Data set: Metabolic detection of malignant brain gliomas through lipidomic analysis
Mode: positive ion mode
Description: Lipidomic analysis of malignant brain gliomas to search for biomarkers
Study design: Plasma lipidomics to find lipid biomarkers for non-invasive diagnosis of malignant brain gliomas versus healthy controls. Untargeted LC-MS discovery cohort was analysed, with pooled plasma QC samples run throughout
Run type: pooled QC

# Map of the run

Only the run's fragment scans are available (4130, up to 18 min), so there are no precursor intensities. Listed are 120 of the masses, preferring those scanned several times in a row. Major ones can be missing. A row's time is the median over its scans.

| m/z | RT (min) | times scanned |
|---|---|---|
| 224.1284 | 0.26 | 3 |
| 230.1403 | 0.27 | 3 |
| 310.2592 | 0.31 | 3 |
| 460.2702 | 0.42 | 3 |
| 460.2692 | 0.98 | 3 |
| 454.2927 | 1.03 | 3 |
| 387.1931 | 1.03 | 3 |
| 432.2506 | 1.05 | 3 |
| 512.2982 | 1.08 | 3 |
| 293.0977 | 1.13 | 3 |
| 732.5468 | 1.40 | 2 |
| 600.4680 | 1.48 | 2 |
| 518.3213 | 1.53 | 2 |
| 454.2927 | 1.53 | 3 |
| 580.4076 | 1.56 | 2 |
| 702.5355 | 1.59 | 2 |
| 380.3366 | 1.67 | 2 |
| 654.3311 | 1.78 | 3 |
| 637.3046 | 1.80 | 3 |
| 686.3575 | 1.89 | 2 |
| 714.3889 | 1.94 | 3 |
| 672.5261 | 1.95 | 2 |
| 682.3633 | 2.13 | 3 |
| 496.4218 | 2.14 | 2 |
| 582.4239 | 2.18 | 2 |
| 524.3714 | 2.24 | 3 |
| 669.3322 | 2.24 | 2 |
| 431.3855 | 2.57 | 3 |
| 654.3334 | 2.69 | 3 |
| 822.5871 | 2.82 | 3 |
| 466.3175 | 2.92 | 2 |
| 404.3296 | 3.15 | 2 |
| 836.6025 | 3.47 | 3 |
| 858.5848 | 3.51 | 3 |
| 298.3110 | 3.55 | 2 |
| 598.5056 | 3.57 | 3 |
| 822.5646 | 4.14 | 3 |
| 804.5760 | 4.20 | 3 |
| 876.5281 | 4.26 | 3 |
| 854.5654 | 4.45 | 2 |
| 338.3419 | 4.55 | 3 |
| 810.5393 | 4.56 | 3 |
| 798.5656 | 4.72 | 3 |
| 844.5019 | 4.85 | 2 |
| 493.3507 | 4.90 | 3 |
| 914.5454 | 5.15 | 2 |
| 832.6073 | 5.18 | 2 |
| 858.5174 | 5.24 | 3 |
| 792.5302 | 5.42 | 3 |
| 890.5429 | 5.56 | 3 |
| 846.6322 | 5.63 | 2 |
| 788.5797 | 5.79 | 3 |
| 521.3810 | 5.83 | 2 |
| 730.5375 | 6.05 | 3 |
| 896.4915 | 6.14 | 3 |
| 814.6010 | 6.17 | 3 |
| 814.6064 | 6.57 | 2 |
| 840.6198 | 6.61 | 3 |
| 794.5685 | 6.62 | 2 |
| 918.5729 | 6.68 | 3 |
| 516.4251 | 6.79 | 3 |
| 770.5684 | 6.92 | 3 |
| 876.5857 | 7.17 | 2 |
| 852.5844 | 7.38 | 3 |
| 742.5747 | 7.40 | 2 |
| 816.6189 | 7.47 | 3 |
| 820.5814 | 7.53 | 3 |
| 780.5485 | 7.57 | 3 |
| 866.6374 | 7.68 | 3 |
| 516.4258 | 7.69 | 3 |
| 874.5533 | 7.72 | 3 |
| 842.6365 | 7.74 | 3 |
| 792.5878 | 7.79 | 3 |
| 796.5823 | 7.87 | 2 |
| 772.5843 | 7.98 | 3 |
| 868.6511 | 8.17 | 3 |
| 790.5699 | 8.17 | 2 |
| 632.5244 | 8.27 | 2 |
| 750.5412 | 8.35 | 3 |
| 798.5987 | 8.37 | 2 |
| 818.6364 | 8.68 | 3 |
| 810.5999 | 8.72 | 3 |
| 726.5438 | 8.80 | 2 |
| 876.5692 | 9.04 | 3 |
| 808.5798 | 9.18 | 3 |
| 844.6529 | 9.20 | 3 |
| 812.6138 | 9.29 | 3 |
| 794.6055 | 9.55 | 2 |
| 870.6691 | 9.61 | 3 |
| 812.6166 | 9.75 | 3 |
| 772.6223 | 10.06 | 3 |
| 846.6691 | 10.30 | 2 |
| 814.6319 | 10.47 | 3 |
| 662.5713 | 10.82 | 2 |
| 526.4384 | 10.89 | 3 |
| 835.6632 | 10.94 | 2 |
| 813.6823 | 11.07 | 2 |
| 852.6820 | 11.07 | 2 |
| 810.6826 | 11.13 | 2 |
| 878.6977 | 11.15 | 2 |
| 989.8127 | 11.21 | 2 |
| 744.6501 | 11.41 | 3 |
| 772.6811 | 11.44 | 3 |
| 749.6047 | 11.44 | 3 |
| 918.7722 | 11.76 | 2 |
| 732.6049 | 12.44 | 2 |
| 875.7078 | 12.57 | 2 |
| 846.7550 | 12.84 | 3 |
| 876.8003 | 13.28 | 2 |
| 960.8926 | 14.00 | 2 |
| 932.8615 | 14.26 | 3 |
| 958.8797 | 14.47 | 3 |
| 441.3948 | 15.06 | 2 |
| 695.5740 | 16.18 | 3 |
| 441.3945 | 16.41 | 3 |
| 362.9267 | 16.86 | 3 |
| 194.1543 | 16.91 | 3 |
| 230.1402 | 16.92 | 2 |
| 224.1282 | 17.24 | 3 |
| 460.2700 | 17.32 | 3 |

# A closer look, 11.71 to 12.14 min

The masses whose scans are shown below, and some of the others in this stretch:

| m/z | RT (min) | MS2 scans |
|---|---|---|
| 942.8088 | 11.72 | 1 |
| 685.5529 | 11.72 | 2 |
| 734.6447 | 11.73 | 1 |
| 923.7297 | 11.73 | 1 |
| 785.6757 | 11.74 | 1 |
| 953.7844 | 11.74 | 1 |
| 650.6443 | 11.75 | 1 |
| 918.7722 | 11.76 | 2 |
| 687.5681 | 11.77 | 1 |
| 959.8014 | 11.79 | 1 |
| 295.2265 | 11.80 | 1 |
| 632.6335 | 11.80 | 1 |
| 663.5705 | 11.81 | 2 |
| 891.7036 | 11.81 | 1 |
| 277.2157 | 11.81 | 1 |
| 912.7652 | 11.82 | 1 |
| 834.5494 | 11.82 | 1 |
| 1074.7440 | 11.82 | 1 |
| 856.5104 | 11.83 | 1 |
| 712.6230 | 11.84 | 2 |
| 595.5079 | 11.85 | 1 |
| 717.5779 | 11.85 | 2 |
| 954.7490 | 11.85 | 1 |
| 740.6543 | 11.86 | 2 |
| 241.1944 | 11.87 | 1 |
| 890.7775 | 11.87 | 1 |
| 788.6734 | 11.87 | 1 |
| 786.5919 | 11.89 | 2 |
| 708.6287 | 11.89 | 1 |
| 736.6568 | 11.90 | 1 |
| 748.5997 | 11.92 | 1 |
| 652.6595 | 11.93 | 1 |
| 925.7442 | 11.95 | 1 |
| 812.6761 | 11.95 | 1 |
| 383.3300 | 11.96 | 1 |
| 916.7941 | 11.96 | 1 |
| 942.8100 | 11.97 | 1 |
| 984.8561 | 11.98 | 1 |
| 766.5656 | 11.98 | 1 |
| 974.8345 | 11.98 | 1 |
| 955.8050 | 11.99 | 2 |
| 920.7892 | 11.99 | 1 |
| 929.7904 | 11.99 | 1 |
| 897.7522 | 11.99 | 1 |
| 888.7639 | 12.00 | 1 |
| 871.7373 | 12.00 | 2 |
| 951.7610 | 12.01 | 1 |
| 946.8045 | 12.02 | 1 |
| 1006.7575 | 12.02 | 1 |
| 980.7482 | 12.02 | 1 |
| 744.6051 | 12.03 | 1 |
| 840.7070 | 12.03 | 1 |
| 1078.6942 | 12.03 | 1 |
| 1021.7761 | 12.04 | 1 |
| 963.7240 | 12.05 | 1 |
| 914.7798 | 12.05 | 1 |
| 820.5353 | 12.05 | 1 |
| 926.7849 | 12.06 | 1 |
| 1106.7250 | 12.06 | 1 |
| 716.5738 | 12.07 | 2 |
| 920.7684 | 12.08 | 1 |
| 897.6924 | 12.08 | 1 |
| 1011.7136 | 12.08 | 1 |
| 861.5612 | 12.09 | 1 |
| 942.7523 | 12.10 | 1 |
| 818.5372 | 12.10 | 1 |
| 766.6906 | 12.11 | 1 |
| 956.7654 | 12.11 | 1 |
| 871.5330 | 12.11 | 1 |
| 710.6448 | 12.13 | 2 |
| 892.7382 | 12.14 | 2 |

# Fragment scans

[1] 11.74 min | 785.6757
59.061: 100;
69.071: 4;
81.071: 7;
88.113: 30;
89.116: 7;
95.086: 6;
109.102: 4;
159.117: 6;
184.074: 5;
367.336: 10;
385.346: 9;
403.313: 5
Small ions: 159.117 C12H15+, 95.086 C7H11+, 88.113 C5H14N+, 81.071 C6H9+, 59.061 C2H7N2+. No confident formula. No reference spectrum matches.

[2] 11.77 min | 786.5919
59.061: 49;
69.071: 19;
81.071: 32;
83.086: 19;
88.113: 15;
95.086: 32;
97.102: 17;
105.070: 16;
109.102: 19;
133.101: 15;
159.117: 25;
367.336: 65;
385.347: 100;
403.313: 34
Small ions: 159.117 C12H15+, 133.101 C10H13+, 109.102 C8H13+, 105.070 C8H9+, 97.102 C7H13+, 95.086 C7H11+, 88.113 C5H14N+, 83.086 C6H11+, 81.071 C6H9+, 69.071 C5H9+, 59.061 C2H7N2+. No confident formula. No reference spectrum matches.

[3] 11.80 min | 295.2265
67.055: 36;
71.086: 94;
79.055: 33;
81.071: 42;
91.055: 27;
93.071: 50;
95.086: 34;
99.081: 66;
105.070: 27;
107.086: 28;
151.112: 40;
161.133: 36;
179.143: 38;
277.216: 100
Likely formula C18H30O3 ([M+H]+, ion C18H31O3+). Estimated probability 0.96. Likely class: Fatty Acyls.
Peak formulas, by exact mass: 67.055 C5H7+ | 71.086 C5H11+ | 79.055 C6H7+ | 81.071 C6H9+ | 91.055 C7H7+ | 93.071 C7H9+ | 95.086 C7H11+ | 99.081 C6H11O+ | 105.070 C8H9+ | 107.086 C8H11+ | 151.112 C10H15O+ | 161.133 C12H17+ | 179.143 C12H19O+ | 277.216 C18H29O2+

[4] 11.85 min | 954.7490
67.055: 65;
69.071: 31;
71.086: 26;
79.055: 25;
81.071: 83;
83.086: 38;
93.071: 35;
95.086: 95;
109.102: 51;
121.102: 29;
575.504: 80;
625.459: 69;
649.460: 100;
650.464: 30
Small ions: 121.102 C9H13+, 109.102 C8H13+, 95.086 C7H11+, 93.071 C7H9+, 83.086 C6H11+, 81.071 C6H9+, 79.055 C6H7+, 71.086 C5H11+, 69.071 C5H9+, 67.055 C5H7+. No confident formula. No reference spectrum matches.

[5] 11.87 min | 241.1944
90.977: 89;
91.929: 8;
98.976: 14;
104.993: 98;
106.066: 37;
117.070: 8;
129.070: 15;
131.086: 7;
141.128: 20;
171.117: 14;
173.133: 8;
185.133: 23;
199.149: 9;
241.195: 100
The ion is C18H25+. A better scan would help confirm this. Much of the strong signal is not assigned to this ion.

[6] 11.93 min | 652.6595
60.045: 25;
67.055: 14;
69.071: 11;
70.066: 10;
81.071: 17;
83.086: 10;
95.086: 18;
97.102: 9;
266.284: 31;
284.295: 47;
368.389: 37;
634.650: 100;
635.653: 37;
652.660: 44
Likely the lipid Cer 42:0;O2 (C42H85NO3, [M+H]+). Estimated probability 0.75.
Peak formulas, by exact mass: 60.045 C2H6NO+ | 67.055 C5H7+ | 69.071 C5H9+ | 70.066 C4H8N+ | 81.071 C6H9+ | 83.086 C6H11+ | 95.086 C7H11+ | 97.102 C7H13+ | 266.284 C18H36N+ | 284.295 C18H38NO+ | 368.389 C24H50NO+ | 634.650 C42H84NO2+ | 652.660 C42H86NO3+ (precursor)

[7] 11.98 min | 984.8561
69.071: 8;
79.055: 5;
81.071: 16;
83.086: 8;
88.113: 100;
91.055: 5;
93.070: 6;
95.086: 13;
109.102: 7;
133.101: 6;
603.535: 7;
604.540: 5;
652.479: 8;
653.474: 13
Small ions: 133.101 C10H13+, 109.102 C8H13+, 95.086 C7H11+, 93.070 C7H9+, 91.055 C7H7+, 88.113 C5H14N+, 83.086 C6H11+, 81.071 C6H9+, 69.071 C5H9+. No confident formula. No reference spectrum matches.

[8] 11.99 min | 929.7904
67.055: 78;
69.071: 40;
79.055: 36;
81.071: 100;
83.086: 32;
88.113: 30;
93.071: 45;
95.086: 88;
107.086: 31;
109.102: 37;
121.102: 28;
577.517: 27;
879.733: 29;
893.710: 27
Best ion formula, uncertain: C57H105N2O7+. This ion alone may not settle the call. Estimated probability 0.89.
Peak formulas, by exact mass: 67.055 C5H7+ | 69.071 C5H9+ | 79.055 C6H7+ | 81.071 C6H9+ | 83.086 C6H11+ | 88.113 C5H14N+ | 93.071 C7H9+ | 95.086 C7H11+ | 107.086 C8H11+ | 109.102 C8H13+ | 121.102 C9H13+ | 577.517 C32H69N2O6+ | 879.733 C56H97NO6+•

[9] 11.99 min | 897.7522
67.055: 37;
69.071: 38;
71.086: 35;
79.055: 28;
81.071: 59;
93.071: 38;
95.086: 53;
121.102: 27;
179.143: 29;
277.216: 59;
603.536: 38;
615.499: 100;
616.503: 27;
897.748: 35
Best ion formula, uncertain: C55H102NaO7+.
Peak formulas, by exact mass: 67.055 C5H7+ | 69.071 C5H9+ | 71.086 C5H11+ | 79.055 C6H7+ | 81.071 C6H9+ | 93.071 C7H9+ | 95.086 C7H11+ | 121.102 C9H13+ | 179.143 C12H19O+ | 897.748 C55H102NaO7+ (precursor)

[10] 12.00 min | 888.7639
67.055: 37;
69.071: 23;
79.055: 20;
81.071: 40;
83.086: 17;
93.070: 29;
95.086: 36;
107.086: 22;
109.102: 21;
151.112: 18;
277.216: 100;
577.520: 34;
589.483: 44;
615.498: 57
Best ion formula, uncertain: C55H102NO7+.
Peak formulas, by exact mass: 67.055 C5H7+ | 69.071 C5H9+ | 79.055 C6H7+ | 81.071 C6H9+ | 83.086 C6H11+ | 93.070 C7H9+ | 95.086 C7H11+ | 107.086 C8H11+ | 109.102 C8H13+ | 151.112 C10H15O+ | 277.216 C18H29O2+ | 577.520 C37H69O4+ | 589.483 C37H65O5+ | 615.498 C39H67O5+

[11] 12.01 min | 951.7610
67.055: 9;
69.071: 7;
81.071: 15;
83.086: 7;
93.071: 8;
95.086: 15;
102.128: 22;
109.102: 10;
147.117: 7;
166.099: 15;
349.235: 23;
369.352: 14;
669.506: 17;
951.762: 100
Best ion formula, uncertain: C58H104NaO8+.
Peak formulas, by exact mass: 67.055 C5H7+ | 69.071 C5H9+ | 81.071 C6H9+ | 83.086 C6H11+ | 93.071 C7H9+ | 95.086 C7H11+ | 109.102 C8H13+ | 147.117 C11H15+ | 166.099 C10H14O2+• | 349.235 C19H34NaO4+ | 669.506 C40H70NaO6+ | 951.762 C58H104NaO8+ (precursor)

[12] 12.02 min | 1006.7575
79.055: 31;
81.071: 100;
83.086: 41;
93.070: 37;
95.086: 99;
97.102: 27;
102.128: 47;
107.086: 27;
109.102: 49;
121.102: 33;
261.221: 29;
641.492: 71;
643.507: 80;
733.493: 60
Small ions: 121.102 C9H13+, 109.102 C8H13+, 107.086 C8H11+, 102.128 C6H16N+, 97.102 C7H13+, 95.086 C7H11+, 93.070 C7H9+, 83.086 C6H11+, 81.071 C6H9+, 79.055 C6H7+. No confident formula. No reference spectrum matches.

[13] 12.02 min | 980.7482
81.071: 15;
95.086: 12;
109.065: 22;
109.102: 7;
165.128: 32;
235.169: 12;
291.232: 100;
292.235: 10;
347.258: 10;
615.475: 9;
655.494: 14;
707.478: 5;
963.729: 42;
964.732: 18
Likely formula C60H98O9 ([M+NH4]+, ion C60H102NO9+). Estimated probability 0.86.
Peak formulas, by exact mass: 81.071 C6H9+ | 95.086 C7H11+ | 109.065 C7H9O+ | 109.102 C8H13+ | 165.128 C11H17O+ | 235.169 C15H23O2+ | 291.232 C19H31O2+ | 347.258 C22H35O3+ | 655.494 C41H67O6+ | 963.729 C60H99O9+
Ranked candidates for C60H98O9 [M+NH4]+: CCCCCc1cc(C)c(CCCCCCCCC(=O)OCC(COC(=O)CCCCCCCCc2oc(CCCCC)cc2C)OC(=O)CCCCCCCCc2oc(CCCCC)cc2C)o1 (in silico), p=0.15 | none of these, p=0.85

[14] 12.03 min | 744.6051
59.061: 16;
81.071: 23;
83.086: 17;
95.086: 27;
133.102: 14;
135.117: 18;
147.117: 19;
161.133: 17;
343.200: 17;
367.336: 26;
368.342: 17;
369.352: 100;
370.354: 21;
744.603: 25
Small ions: 161.133 C12H17+, 147.117 C11H15+, 135.117 C10H15+, 133.102 C10H13+, 95.086 C7H11+, 83.086 C6H11+, 81.071 C6H9+, 59.061 C2H7N2+. No confident formula. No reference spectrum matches.

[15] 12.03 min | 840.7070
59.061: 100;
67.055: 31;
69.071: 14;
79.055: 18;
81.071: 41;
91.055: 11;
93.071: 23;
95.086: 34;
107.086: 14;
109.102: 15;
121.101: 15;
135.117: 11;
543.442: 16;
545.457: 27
The ion is C53H94NO6+. Estimated probability 0.98. Likely class: Glycerolipids.
Peak formulas, by exact mass: 67.055 C5H7+ | 69.071 C5H9+ | 79.055 C6H7+ | 81.071 C6H9+ | 91.055 C7H7+ | 93.071 C7H9+ | 95.086 C7H11+ | 107.086 C8H11+ | 109.102 C8H13+ | 121.101 C9H13+ | 135.117 C10H15+ | 543.442 C35H59O4+ | 545.457 C35H61O4+

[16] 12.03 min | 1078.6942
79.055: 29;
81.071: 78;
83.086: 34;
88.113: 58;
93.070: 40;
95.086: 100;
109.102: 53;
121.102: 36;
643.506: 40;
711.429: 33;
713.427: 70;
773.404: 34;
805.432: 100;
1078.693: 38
Small ions: 121.102 C9H13+, 109.102 C8H13+, 95.086 C7H11+, 93.070 C7H9+, 88.113 C5H14N+, 83.086 C6H11+, 81.071 C6H9+, 79.055 C6H7+. No confident formula. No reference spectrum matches.

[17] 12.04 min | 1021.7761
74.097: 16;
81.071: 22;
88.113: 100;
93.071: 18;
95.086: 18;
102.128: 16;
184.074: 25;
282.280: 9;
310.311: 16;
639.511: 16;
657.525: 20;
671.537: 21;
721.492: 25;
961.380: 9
Best ion formula, uncertain: C62H105N2O9+. This ion alone may not settle the call. Estimated probability 0.63.
Peak formulas, by exact mass: 74.097 C4H12N+ | 81.071 C6H9+ | 88.113 C5H14N+ | 93.071 C7H9+ | 95.086 C7H11+ | 102.128 C6H16N+ | 282.280 C18H36NO+ | 310.311 C20H40NO+ | 639.511 C40H67N2O4+ | 671.537 C41H71N2O5+ | 721.492 C44H67NO7+•

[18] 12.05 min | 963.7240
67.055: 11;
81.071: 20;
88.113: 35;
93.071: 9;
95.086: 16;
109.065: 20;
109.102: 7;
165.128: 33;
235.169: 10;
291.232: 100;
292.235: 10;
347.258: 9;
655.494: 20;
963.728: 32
Appears at about the same time as scan 13, and together they fit one molecule, C60H98O9, as [M+NH4]+ there and [M+H]+ here. From this scan alone: Small ions: 109.102 C8H13+, 95.086 C7H11+, 93.071 C7H9+, 88.113 C5H14N+, 81.071 C6H9+, 67.055 C5H7+. No confident formula. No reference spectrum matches.

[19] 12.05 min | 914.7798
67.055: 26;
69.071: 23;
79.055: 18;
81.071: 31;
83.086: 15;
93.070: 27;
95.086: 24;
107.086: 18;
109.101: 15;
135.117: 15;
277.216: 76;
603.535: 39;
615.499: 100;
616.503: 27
Best ion formula, uncertain: C57H104NO7+. Estimated probability 0.58.
Peak formulas, by exact mass: 67.055 C5H7+ | 69.071 C5H9+ | 79.055 C6H7+ | 81.071 C6H9+ | 83.086 C6H11+ | 93.070 C7H9+ | 95.086 C7H11+ | 107.086 C8H11+ | 109.101 C8H13+ | 135.117 C10H15+ | 277.216 C18H29O2+ | 603.535 C39H71O4+ | 615.499 C39H67O5+

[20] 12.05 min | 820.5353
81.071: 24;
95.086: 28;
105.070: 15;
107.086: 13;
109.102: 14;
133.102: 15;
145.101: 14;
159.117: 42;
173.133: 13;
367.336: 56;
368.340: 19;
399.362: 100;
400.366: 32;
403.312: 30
Small ions: 173.133 C13H17+, 159.117 C12H15+, 145.101 C11H13+, 133.102 C10H13+, 109.102 C8H13+, 107.086 C8H11+, 105.070 C8H9+, 95.086 C7H11+, 81.071 C6H9+. No confident formula. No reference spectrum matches.

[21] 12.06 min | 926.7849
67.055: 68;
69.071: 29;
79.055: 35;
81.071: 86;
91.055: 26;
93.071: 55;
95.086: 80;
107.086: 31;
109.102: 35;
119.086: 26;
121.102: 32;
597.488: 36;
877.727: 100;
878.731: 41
Best ion formula, uncertain: C58H104NO7+. Estimated probability 0.52.
Peak formulas, by exact mass: 67.055 C5H7+ | 69.071 C5H9+ | 79.055 C6H7+ | 81.071 C6H9+ | 91.055 C7H7+ | 93.071 C7H9+ | 95.086 C7H11+ | 107.086 C8H11+ | 109.102 C8H13+ | 119.086 C9H11+ | 121.102 C9H13+ | 597.488 C39H65O4+ | 877.727 C57H97O6+

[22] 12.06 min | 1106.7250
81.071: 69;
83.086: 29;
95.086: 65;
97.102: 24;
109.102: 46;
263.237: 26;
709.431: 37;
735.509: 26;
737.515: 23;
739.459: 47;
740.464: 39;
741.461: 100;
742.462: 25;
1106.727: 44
Small ions: 109.102 C8H13+, 97.102 C7H13+, 95.086 C7H11+, 83.086 C6H11+, 81.071 C6H9+. No confident formula. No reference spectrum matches.

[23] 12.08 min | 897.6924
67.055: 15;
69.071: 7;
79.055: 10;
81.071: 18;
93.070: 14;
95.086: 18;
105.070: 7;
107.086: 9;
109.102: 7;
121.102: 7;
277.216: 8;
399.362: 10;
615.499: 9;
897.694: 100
Best ion formula, uncertain: C54H98KO7+.
Peak formulas, by exact mass: 67.055 C5H7+ | 69.071 C5H9+ | 79.055 C6H7+ | 81.071 C6H9+ | 93.070 C7H9+ | 95.086 C7H11+ | 105.070 C8H9+ | 107.086 C8H11+ | 109.102 C8H13+ | 121.102 C9H13+ | 277.216 C18H29O2+ | 399.362 C28H47O+ | 615.499 C39H67O5+ | 897.694 C54H98KO7+ (precursor)

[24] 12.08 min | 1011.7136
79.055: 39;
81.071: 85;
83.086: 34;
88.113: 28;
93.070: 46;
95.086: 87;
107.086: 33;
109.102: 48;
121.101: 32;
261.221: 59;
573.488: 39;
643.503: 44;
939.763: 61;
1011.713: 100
Small ions: 121.101 C9H13+, 109.102 C8H13+, 107.086 C8H11+, 95.086 C7H11+, 93.070 C7H9+, 88.113 C5H14N+, 83.086 C6H11+, 81.071 C6H9+, 79.055 C6H7+. No confident formula. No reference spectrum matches.

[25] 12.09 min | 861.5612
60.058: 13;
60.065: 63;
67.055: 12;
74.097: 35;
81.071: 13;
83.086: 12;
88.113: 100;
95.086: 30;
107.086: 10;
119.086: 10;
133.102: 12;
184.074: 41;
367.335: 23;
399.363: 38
Small ions: 133.102 C10H13+, 119.086 C9H11+, 107.086 C8H11+, 95.086 C7H11+, 88.113 C5H14N+, 83.086 C6H11+, 81.071 C6H9+, 74.097 C4H12N+, 67.055 C5H7+. No confident formula. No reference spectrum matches.

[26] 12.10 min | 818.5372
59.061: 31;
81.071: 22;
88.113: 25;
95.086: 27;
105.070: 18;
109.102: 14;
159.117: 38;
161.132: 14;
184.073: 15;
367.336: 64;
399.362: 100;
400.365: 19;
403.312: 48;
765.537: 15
Small ions: 159.117 C12H15+, 109.102 C8H13+, 105.070 C8H9+, 95.086 C7H11+, 88.113 C5H14N+, 81.071 C6H9+, 59.061 C2H7N2+. No confident formula. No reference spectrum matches.

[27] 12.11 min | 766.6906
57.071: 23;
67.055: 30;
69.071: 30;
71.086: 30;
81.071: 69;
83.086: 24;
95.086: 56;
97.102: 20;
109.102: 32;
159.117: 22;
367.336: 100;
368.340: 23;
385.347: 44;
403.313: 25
Best ion formula, uncertain: C47H92NO6+.
Peak formulas, by exact mass: 57.071 C4H9+ | 67.055 C5H7+ | 69.071 C5H9+ | 71.086 C5H11+ | 81.071 C6H9+ | 83.086 C6H11+ | 95.086 C7H11+ | 97.102 C7H13+ | 109.102 C8H13+ | 159.117 C12H15+ | 367.336 C27H43+ | 385.347 C27H45O+

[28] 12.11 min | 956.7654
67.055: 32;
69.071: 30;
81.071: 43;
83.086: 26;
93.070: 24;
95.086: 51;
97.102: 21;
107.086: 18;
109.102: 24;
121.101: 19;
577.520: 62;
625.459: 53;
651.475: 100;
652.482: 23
Best ion formula, uncertain: C57H107KNO7+. This ion alone may not settle the call. Estimated probability 0.62.
Peak formulas, by exact mass: 67.055 C5H7+ | 69.071 C5H9+ | 81.071 C6H9+ | 83.086 C6H11+ | 93.070 C7H9+ | 95.086 C7H11+ | 97.102 C7H13+ | 107.086 C8H11+ | 109.102 C8H13+ | 121.101 C9H13+ | 577.520 C37H69O4+ | 625.459 C38H66KO4+ | 652.482 C40H69KO4+•

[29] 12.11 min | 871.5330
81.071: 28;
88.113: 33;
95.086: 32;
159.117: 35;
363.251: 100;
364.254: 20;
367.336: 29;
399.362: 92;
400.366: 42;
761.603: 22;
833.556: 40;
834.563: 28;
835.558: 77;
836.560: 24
Precursor loses HCl to 835.558. Small ions: 159.117 C12H15+, 95.086 C7H11+, 88.113 C5H14N+, 81.071 C6H9+. No confident formula. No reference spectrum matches.

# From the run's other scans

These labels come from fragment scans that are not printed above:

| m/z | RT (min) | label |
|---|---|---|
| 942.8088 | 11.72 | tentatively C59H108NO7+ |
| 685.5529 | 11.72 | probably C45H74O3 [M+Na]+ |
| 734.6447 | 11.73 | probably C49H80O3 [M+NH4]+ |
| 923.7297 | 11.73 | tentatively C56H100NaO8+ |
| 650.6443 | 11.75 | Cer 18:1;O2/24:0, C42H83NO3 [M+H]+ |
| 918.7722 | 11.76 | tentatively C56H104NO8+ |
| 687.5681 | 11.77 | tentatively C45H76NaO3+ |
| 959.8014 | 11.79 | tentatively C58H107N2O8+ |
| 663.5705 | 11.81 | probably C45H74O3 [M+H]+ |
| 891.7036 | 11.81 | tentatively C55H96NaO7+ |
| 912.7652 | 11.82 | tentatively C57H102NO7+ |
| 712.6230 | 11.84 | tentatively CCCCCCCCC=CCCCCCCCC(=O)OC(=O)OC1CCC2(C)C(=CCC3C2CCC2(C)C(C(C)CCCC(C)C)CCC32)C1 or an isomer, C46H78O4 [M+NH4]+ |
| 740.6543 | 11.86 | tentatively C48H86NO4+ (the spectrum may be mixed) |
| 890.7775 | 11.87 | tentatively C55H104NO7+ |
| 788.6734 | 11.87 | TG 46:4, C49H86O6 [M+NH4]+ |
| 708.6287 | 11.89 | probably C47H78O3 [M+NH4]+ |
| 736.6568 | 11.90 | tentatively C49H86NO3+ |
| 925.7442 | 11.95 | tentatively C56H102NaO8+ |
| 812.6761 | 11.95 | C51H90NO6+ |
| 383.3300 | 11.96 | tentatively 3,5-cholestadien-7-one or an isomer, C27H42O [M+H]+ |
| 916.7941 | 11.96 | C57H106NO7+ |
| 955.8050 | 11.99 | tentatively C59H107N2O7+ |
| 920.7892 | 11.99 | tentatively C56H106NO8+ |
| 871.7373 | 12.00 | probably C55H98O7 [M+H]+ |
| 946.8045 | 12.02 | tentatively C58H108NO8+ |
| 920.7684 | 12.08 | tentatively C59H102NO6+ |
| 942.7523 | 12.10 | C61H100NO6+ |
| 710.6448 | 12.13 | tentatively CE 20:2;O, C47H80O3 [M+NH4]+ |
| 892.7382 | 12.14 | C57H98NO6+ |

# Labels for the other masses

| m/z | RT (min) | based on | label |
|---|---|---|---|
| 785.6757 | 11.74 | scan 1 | unassigned |
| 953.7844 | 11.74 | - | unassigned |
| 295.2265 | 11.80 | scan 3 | probably C18H30O3 [M+H]+ |
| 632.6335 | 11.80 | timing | probably [M+H-H2O]+ of the molecule that gives 650.6443 (Cer 18:1;O2/24:0) |
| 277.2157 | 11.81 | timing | probably [M+H-H2O]+ of the molecule that gives 295.2265 (C18H30O3) |
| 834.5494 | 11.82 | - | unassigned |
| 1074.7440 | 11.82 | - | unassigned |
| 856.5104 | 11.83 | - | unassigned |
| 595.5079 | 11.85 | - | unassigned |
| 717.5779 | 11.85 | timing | probably [M+Na]+ of the molecule that gives 712.6230 (C46H78O4) |
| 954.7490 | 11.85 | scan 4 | unassigned |
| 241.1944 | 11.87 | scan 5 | probably C18H25+ (the spectrum may be mixed) |
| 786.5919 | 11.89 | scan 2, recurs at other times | unassigned (perhaps background, or a peak's tail) |
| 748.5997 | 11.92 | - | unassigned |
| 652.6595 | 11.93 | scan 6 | likely Cer 42:0;O2, C42H85NO3 [M+H]+ |
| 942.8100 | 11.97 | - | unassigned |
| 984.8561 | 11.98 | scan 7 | unassigned |
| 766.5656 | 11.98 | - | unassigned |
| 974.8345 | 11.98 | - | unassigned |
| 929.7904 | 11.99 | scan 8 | tentatively C57H105N2O7+ |
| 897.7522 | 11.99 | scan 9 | tentatively C55H102NaO7+ |
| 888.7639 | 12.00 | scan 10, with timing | probably [M+NH4]+ of the molecule that gives 871.7373 (C55H98O7) |
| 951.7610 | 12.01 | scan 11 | tentatively C58H104NaO8+ |
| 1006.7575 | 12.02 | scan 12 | unassigned |
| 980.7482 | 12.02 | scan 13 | probably C60H98O9 [M+NH4]+ |
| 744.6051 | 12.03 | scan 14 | unassigned |
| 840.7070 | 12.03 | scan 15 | C53H94NO6+ |
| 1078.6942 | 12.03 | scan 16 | unassigned |
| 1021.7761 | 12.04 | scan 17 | tentatively C62H105N2O9+ |
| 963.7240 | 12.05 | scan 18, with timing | probably [M+H]+ of the molecule that gives 980.7482 (C60H98O9) |
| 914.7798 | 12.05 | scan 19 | tentatively C57H104NO7+ |
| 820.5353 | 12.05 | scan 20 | unassigned |
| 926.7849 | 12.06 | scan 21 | tentatively C58H104NO7+ |
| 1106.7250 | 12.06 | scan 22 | unassigned |
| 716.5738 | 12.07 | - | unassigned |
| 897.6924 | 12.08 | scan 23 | tentatively C54H98KO7+ |
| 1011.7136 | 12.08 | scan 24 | unassigned |
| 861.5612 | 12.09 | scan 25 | unassigned |
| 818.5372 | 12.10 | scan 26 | unassigned |
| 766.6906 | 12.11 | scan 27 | tentatively C47H92NO6+ |
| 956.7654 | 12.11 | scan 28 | tentatively C57H107KNO7+ |
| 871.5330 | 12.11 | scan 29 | unassigned |

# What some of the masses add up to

- At 11.75 min, 2 masses probably come from one molecule, Cer 18:1;O2/24:0 (C42H83NO3): 650.6443 [M+H]+ and 632.6335 [M+H-H2O]+.
- At 11.80 min, 2 masses probably come from one molecule, C18H30O3: 295.2265 [M+H]+ and 277.2157 [M+H-H2O]+.
- At 11.84 min, 2 masses probably come from one molecule, tentatively CCCCCCCCC=CCCCCCCCC(=O)OC(=O)OC1CCC2(C)C(=CCC3C2CCC2(C)C(C(C)CCCC(C)C)CCC32)C1 or an isomer (C46H78O4): 712.6230 [M+NH4]+ and 717.5779 [M+Na]+.
- At 12.00 min, 2 masses probably come from one molecule, C55H98O7: 871.7373 [M+H]+ and 888.7639 [M+NH4]+.
- At 12.02 min, 2 masses probably come from one molecule, C60H98O9: 980.7482 [M+NH4]+ and 963.7240 [M+H]+.